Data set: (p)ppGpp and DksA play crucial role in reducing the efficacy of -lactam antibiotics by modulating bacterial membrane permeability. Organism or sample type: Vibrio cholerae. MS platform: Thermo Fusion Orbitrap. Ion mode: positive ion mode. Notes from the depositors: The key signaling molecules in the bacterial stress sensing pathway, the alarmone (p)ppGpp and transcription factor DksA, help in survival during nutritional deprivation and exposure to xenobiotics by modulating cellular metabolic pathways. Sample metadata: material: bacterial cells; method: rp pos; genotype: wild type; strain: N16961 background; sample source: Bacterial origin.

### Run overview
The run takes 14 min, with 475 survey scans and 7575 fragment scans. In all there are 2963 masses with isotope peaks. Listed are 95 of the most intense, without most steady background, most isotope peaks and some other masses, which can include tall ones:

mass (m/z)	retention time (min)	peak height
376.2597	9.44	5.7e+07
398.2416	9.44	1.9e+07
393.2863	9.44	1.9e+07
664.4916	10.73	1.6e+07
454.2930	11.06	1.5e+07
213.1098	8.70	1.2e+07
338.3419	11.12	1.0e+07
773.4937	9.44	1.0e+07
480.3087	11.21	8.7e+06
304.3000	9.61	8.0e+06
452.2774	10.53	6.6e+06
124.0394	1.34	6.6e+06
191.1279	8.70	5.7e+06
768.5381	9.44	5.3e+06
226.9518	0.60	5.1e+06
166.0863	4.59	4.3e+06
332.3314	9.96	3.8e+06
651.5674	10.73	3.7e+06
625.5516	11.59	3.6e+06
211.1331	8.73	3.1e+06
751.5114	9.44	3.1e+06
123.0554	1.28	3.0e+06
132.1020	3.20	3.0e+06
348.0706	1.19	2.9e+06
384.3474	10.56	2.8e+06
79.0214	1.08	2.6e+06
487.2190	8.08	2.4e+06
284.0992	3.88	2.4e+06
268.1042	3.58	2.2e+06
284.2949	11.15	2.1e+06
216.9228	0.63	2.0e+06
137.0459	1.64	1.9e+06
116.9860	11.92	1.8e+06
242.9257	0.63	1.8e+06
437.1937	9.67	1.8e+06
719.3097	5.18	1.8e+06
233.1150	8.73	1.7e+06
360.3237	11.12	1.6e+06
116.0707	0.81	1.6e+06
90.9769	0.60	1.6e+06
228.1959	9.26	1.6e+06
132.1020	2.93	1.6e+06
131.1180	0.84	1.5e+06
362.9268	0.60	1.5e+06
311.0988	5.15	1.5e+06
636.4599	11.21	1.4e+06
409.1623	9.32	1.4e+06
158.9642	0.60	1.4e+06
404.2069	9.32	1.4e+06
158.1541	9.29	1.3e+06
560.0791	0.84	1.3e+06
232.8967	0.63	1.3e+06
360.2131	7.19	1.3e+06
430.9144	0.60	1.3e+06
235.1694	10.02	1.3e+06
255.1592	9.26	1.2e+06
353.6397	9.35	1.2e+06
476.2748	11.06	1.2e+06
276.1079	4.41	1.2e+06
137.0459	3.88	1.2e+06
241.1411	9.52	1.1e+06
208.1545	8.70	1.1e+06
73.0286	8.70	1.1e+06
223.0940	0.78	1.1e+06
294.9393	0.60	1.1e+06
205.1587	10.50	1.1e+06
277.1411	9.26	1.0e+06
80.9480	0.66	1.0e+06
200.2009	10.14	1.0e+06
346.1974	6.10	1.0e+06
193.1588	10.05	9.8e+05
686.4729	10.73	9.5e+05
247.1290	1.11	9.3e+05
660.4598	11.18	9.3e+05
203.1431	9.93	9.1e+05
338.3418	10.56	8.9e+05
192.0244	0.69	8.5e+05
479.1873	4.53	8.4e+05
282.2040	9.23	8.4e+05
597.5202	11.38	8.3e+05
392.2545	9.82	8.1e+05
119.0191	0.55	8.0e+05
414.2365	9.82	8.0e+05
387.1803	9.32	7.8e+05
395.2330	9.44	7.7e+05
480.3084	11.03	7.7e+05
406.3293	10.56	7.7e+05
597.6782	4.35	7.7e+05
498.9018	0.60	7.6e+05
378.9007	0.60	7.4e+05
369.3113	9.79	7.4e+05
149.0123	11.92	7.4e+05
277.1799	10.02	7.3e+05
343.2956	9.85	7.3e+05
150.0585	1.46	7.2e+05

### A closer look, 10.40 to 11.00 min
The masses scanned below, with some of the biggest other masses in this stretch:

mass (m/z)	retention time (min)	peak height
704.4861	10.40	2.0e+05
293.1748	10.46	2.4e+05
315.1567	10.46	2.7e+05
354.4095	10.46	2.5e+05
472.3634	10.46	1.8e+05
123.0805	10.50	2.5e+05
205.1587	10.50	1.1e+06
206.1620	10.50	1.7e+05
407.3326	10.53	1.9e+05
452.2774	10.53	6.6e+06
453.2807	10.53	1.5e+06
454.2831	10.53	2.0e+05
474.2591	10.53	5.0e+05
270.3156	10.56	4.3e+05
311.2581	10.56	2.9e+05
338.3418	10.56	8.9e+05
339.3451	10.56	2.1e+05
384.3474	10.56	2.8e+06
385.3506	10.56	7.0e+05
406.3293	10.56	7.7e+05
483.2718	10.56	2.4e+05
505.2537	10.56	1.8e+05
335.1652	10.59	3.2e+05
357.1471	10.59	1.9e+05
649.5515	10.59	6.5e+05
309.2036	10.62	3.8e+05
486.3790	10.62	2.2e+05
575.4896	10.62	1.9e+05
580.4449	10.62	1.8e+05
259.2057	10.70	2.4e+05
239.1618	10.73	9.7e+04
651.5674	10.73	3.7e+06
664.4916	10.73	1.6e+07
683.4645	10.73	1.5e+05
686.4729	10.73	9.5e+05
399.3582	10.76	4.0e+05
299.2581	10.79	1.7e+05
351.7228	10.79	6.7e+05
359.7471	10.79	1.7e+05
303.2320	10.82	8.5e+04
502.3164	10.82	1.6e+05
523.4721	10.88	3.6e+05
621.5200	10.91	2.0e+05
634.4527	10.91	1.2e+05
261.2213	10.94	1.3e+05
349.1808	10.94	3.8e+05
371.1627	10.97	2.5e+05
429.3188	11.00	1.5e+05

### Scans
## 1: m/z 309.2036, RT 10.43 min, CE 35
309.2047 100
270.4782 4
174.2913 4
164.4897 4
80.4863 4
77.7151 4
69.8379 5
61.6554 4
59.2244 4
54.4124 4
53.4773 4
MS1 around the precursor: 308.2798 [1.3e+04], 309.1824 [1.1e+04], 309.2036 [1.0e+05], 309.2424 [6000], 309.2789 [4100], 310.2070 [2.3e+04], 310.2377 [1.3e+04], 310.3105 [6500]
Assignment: Composition C16H30NaO4+; not identified further. This scan alone may not settle the call.

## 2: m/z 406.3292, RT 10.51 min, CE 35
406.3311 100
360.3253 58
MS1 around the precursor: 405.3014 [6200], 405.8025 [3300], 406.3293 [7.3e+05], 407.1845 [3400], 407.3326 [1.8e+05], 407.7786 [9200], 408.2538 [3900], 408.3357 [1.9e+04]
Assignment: Tentative composition C23H45NNaO3+. (p = 0.77).
Candidates for C23H45NO3 [M+Na]+, with the chance of each:
Serinolamide A, CCCCCCCCCCCCCC=CCCC(=O)N(C)C(CO)COC 0.15
something else 0.85
Assigned peaks:
360.3253 C22H43NNaO+ (loss of CH2O2)
406.3311 precursor

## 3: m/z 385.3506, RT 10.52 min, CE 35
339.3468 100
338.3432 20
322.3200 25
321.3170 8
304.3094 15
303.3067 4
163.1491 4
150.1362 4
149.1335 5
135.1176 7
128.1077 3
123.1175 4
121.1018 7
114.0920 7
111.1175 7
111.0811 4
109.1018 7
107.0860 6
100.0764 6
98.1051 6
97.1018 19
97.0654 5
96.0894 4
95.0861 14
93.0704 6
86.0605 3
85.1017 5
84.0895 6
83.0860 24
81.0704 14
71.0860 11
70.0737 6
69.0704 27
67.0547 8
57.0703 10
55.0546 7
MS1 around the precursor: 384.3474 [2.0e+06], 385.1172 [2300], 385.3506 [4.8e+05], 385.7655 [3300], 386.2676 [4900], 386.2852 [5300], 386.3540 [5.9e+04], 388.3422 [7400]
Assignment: Composition C23H46NO3+; not identified further. The selected precursor is its M+1 isotope peak.

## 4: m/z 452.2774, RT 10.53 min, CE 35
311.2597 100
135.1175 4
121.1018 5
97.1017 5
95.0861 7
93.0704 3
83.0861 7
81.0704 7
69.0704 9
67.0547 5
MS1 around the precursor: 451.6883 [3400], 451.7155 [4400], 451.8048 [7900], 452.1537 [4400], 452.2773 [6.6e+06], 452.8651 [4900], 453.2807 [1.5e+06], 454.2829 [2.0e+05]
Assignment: LPE 16:1, C21H42NO7P, [M+H]+; lysophosphatidylethanolamine by its class-specific fragments.
Assigned peaks:
67.0547 C5H7+
69.0704 C5H9+
81.0704 C6H9+
83.0861 C6H11+
95.0861 C7H11+
97.1017 C7H13+
121.1018 C9H13+
135.1175 C10H15+
311.2597 C19H35O3+ (loss of C2H8NO4P)

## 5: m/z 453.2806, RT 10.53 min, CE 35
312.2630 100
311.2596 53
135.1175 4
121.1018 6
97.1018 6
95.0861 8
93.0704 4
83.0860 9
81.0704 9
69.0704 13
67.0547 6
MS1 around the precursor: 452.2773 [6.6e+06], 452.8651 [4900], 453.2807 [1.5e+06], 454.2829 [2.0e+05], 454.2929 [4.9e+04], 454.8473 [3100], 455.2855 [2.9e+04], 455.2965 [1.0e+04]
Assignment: Composition C21H43NO7P+; not identified further. The selected precursor is its M+1 isotope peak.

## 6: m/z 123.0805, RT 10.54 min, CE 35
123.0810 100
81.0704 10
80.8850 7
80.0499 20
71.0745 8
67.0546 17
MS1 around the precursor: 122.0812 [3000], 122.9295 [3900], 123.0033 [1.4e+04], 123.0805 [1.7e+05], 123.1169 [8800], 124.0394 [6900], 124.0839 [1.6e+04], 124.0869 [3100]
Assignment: Tentative composition C8H11O+.

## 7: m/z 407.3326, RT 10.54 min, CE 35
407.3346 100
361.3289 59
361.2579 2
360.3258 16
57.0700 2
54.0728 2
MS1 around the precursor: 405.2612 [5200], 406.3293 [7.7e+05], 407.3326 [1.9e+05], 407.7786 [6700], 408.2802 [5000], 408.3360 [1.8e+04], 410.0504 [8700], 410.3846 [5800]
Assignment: Composition C23H45NNaO3+; not identified further. The selected precursor is its M+1 isotope peak.

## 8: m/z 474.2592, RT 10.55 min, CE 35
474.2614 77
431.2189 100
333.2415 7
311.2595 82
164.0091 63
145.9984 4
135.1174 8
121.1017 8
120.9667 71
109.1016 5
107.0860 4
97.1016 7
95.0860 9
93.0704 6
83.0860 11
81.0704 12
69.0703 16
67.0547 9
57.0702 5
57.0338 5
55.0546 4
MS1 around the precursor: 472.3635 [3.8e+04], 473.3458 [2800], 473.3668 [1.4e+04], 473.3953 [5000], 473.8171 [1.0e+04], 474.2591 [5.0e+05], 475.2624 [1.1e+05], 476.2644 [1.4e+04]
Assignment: Appears at about the same time as scan 4, and together they fit one molecule, C21H42NO7P, as [M+H]+ there and [M+Na]+ here. A weak lead: LPE 16:1, C21H42NO7P, [M+Na]+. Another ion of the same compound would help confirm this. (p = 0.53).
Assigned peaks:
55.0546 C4H7+
57.0338 C3H5O+
57.0702 C4H9+
67.0547 C5H7+
69.0703 C5H9+
81.0704 C6H9+
83.0860 C6H11+
93.0704 C7H9+
95.0860 C7H11+
97.1016 C7H13+
109.1016 C8H13+
121.1017 C9H13+
135.1174 C10H15+
164.0091 C2H8NNaO4P+
311.2595 C19H35O3+ (loss of C2H7NNaO4P)
333.2415 C19H34NaO3+ (loss of C2H8NO4P)
431.2189 C19H37NaO7P+ (loss of C2H5N)
474.2614 precursor

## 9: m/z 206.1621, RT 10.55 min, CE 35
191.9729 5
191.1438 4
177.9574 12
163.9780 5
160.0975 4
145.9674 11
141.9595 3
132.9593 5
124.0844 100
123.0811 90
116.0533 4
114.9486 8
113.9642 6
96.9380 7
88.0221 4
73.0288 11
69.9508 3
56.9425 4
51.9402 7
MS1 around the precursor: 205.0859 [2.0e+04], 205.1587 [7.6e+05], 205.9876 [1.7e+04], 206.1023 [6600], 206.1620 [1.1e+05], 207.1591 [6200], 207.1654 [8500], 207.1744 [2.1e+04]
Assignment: Composition C14H21O+; not identified further. The selected precursor is its M+1 isotope peak.

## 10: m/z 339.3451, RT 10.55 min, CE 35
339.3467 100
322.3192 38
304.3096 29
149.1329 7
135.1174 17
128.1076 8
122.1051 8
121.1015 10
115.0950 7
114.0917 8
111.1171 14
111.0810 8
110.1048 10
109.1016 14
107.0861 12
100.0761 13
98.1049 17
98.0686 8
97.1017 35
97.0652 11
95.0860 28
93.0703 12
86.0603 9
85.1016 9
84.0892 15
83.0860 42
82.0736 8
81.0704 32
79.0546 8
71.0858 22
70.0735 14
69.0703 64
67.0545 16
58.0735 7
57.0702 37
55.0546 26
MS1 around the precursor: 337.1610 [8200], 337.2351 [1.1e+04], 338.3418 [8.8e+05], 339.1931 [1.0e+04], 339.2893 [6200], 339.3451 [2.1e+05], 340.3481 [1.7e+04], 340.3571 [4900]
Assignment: Lipid FA 22:1 amide (C22H43NO, [M+H]+); chains and positions are not fixed. The selected precursor is its M+1 isotope peak. (p = 0.91)

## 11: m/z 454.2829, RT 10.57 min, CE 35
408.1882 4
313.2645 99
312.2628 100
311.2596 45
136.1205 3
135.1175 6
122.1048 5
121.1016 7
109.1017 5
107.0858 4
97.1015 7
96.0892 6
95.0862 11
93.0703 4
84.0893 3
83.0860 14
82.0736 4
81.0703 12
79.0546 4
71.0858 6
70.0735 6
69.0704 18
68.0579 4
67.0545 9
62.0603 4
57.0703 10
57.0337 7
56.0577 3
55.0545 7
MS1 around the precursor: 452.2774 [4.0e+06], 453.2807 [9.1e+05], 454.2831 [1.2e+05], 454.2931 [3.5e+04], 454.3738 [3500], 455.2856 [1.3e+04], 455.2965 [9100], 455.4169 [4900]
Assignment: Neutral losses: C2H8NO4P to 313.2645. By mass alone: 135.1175 C10H15+, 121.1016 C9H13+, 97.1015 C7H13+, 95.0862 C7H11+, 83.0860 C6H11+, 81.0703 C6H9+, 71.0858 C5H11+, 69.0704 C5H9+, 67.0545 C5H7+, 57.0703 C4H9+, 57.0337 C3H5O+, 55.0545 C4H7+.

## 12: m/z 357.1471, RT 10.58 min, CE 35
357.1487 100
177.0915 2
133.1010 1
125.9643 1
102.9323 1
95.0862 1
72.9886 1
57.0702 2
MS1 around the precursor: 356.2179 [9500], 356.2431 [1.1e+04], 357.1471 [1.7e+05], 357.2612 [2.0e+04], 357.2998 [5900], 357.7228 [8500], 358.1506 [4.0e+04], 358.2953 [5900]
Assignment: Composition C24H21O3+; not identified further. May be an in-source fragment. (p = 0.91).
Assigned peaks:
57.0702 C4H9+
95.0862 C7H11+
133.1010 C10H13+
177.0915 C11H13O2+ (loss of C13H8O)
357.1487 precursor

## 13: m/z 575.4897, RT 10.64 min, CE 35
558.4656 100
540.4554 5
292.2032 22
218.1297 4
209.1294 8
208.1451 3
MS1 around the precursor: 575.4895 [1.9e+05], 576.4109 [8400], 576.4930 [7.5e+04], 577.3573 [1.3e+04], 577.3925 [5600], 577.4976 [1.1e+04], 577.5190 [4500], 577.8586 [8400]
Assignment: Composition C34H63N4O3+; not identified further. (p = 0.92).
Assigned peaks:
209.1294 C11H17N2O2+
218.1297 C12H16N3O+
292.2032 C16H26N3O2+
540.4554 C34H58N3O2+ (loss of H2O + NH3)
558.4656 C34H60N3O3+ (loss of NH3)

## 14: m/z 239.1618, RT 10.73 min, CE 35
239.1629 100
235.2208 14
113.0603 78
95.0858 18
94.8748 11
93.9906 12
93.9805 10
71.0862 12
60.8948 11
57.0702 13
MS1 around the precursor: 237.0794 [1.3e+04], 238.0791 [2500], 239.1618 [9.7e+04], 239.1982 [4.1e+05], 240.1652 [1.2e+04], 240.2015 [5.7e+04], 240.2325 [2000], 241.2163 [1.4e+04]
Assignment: Tentatively 12-Hydroxy lauric acid, O=C(O)CCCCCCCCCCCO or a related isomer (C12H24O3, [M+Na]+). (p = 0.54) The spectrum may be mixed.
Assigned peaks:
57.0702 C4H9+ (loss of C8H15NaO3)
71.0862 C5H11+ (loss of C7H13NaO3)
95.0858 C7H11+
113.0603 C6H9O2+
239.1629 precursor

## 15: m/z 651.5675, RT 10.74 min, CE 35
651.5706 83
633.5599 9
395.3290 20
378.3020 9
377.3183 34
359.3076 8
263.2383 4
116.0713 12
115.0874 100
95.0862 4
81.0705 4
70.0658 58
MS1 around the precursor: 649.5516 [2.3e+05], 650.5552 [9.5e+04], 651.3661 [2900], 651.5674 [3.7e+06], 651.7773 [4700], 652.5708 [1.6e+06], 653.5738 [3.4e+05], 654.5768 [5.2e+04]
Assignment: C39H75N2O5+; most likely C39H74N2O5 as [M+H]+. No structure assigned. (p = 0.93). Class: Carboxylic acids and derivatives.
Candidates for C39H74N2O5 [M+H]+, with the chance of each:
CCCCCCC=CCCCCCCCC(CC(=O)NC(CCCN)C(=O)O)OC(=O)CCCCCCCCCCCCCCC (in silico) 0.13
CCCCCCCCC=CC(CCCCCCC(=O)NC(CCCN)C(=O)O)OC(=O)CCCCCCCCCCCCCCC 0.06
something else 0.81
Assigned peaks:
70.0658 C4H8N+
95.0862 C7H11+
115.0874 C5H11N2O+
116.0713 C5H10NO2+
377.3183 C23H41N2O2+
378.3020 C23H40NO3+
395.3290 C23H43N2O3+
633.5599 C39H73N2O4+ (loss of H2O)
651.5706 precursor

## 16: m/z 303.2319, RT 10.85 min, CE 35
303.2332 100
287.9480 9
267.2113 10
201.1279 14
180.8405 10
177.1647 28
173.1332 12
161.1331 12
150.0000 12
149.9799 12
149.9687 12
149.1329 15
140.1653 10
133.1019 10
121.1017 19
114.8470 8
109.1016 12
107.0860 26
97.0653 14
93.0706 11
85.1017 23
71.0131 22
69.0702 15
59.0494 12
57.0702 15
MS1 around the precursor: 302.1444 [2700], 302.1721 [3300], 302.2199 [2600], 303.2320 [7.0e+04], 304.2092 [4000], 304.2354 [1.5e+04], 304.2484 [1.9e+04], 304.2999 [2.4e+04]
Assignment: Composition C20H31O2+; not identified further. (p = 1.00).
Assigned peaks:
57.0702 C4H9+
59.0494 C3H7O+
69.0702 C5H9+
71.0131 C3H3O2+
85.1017 C6H13+
93.0706 C7H9+
97.0653 C6H9O+
107.0860 C8H11+ (loss of C12H20O2)
109.1016 C8H13+ (loss of C12H18O2)
121.1017 C9H13+ (loss of C11H18O2)
133.1019 C10H13+ (loss of C10H18O2)
149.1329 C11H17+ (loss of C9H14O2)
161.1331 C12H17+ (loss of C8H14O2)
173.1332 C13H17+ (loss of C7H14O2)
177.1647 C13H21+ (loss of C7H10O2)
201.1279 C14H17O+ (loss of C6H14O)
267.2113 C20H27+ (loss of 2 H2O)
303.2332 precursor

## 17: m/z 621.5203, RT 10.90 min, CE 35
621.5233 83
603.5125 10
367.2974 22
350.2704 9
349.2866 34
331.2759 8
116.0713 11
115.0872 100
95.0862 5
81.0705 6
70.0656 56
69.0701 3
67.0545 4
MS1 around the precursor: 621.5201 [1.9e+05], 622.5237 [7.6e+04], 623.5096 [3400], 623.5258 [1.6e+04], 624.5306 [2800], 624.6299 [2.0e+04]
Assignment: C37H69N2O5+; most likely C37H68N2O5 as [M+H]+. No structure assigned. (p = 0.98).
Candidates for C37H68N2O5 [M+H]+, with the chance of each:
CCCCCCC=CCCCCCCCC(=O)OC(C=CCCCCCC)CCCCCCC(=O)NC(CCCN)C(=O)O 0.49
something else 0.51
Assigned peaks:
70.0656 C4H8N+
81.0705 C6H9+
95.0862 C7H11+
115.0872 C5H11N2O+
116.0713 C5H10NO2+
331.2759 C21H35N2O+
349.2866 C21H37N2O2+
350.2704 C21H36NO3+
367.2974 C21H39N2O3+
603.5125 C37H67N2O4+ (loss of H2O)
621.5233 precursor

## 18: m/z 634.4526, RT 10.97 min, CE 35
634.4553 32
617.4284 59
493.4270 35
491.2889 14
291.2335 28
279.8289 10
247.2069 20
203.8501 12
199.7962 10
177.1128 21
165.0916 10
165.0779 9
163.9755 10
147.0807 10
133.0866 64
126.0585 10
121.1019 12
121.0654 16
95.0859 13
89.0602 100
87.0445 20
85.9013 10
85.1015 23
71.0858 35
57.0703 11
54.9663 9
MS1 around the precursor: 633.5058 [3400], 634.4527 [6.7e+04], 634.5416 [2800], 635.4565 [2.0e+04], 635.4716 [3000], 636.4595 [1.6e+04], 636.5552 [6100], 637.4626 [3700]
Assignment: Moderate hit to Nonoxynol-9, C(CCC)CCCCCc1ccc(OCCOCCOCCOCCOCCOCCOCCOCCOCCO)cc1; C33H60O10 as [M+NH4]+. The formula is firmer than the structure. (Benzenoids > Phenol ethers).
Assigned peaks:
57.0703 C4H9+
71.0858 C5H11+
85.1015 C6H13+
87.0445 C4H7O2+
89.0602 C4H9O2+
121.0654 C8H9O+
133.0866 C6H13O3+
147.0807 C10H11O+
165.0916 C10H13O2+
177.1128 C8H17O4+
247.2069 C17H27O+
291.2335 C19H31O2+
491.2889 C24H43O10+ (loss of C9H21N)
617.4284 C33H61O10+ (loss of NH3)
634.4553 precursor

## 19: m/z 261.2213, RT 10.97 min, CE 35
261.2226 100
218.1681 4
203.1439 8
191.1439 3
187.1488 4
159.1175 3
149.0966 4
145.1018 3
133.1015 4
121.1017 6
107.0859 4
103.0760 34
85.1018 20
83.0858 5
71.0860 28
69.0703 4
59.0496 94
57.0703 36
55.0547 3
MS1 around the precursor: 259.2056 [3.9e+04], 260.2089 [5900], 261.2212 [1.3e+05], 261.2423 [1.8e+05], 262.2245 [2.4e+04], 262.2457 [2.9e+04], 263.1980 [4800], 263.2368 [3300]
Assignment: Composition C18H29O+; not identified further. (p = 0.92).
Assigned peaks:
57.0703 C4H9+
59.0496 C3H7O+
69.0703 C5H9+ (loss of C13H20O)
71.0860 C5H11+ (loss of C13H18O)
83.0858 C6H11+ (loss of C12H18O)
85.1018 C6H13+ (loss of C12H16O)
107.0859 C8H11+ (loss of C10H18O)
121.1017 C9H13+ (loss of C9H16O)
133.1015 C10H13+ (loss of C8H16O)
149.0966 C10H13O+ (loss of C8H16)
187.1488 C14H19+ (loss of C4H10O)
203.1439 C14H19O+ (loss of C4H10)
261.2226 precursor

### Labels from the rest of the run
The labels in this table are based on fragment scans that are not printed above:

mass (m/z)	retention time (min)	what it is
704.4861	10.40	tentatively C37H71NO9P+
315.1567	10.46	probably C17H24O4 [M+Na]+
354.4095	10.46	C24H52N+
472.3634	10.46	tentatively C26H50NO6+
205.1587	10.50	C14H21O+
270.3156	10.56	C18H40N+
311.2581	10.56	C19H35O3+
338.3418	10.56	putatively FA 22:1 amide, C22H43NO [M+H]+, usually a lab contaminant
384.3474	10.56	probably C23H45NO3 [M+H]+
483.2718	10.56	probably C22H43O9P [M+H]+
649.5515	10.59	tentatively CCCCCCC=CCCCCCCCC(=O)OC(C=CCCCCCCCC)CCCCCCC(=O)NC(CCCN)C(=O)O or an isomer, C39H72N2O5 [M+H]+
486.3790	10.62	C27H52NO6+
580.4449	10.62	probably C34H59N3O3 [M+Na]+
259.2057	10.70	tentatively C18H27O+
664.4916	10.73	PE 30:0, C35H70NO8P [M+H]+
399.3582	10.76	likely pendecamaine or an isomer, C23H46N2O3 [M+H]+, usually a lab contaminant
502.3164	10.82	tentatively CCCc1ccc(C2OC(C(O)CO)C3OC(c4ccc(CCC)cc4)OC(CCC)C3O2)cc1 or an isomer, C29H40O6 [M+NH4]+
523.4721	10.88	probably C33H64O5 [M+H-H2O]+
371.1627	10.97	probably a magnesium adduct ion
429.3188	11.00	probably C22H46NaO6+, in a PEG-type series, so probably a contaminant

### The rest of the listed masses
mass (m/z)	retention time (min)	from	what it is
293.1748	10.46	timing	probably [M+H]+ of the molecule that gives 315.1567 (C17H24O4)
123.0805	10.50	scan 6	tentatively C8H11O+
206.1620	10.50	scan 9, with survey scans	probably an isotope peak of 205.1587
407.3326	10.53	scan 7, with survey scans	probably an isotope peak of 406.3293
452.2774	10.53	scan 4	LPE 16:1, C21H42NO7P [M+H]+
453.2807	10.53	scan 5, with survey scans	probably an isotope peak of 452.2774
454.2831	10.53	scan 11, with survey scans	probably an isotope peak of 452.2774
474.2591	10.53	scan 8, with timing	probably [M+Na]+ of the molecule that gives 452.2774 (LPE 16:1)
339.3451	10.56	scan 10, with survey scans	probably an isotope peak of 338.3418
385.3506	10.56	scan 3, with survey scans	probably an isotope peak of 384.3474
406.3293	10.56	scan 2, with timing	probably [M+Na]+ of the molecule that gives 384.3474 (C23H45NO3)
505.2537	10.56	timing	probably [M+Na]+ of the molecule that gives 483.2718 (C22H43O9P)
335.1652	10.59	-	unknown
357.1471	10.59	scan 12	probably C24H21O3+
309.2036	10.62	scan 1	probably C16H30NaO4+
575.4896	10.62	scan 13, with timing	probably [M+NH4]+ of the molecule that gives 580.4449 (C34H59N3O3)
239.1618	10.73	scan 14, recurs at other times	tentatively 12-Hydroxy lauric acid or an isomer, C12H24O3 [M+Na]+ (the spectrum may be mixed) (perhaps background, or a peak's tail)
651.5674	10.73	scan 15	probably C39H74N2O5 [M+H]+
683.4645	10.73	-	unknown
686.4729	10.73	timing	probably [M+Na]+ of the molecule that gives 664.4916 (PE 30:0)
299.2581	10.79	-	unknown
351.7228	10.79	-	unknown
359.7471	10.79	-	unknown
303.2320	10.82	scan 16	C20H31O2+
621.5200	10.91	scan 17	probably C37H68N2O5 [M+H]+
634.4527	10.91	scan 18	tentatively Nonoxynol-9 or an isomer, C33H60O10 [M+NH4]+, usually a lab contaminant
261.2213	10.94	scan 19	C18H29O+
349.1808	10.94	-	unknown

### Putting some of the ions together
- At 10.46 min, 2 masses probably come from one molecule, C17H24O4: 315.1567 [M+Na]+ and 293.1748 [M+H]+.
- At 10.53 min, 2 masses probably come from one molecule, LPE 16:1 (C21H42NO7P): 452.2774 [M+H]+ and 474.2591 [M+Na]+.
- At 10.56 min, 2 masses probably come from one molecule, C23H45NO3: 384.3474 [M+H]+ and 406.3293 [M+Na]+.
- At 10.56 min, 2 masses probably come from one molecule, C22H43O9P: 483.2718 [M+H]+ and 505.2537 [M+Na]+.
- At 10.62 min, 2 masses probably come from one molecule, C34H59N3O3: 580.4449 [M+Na]+ and 575.4896 [M+NH4]+.
- At 10.73 min, 2 masses probably come from one molecule, PE 30:0 (C35H70NO8P): 664.4916 [M+H]+ and 686.4729 [M+Na]+.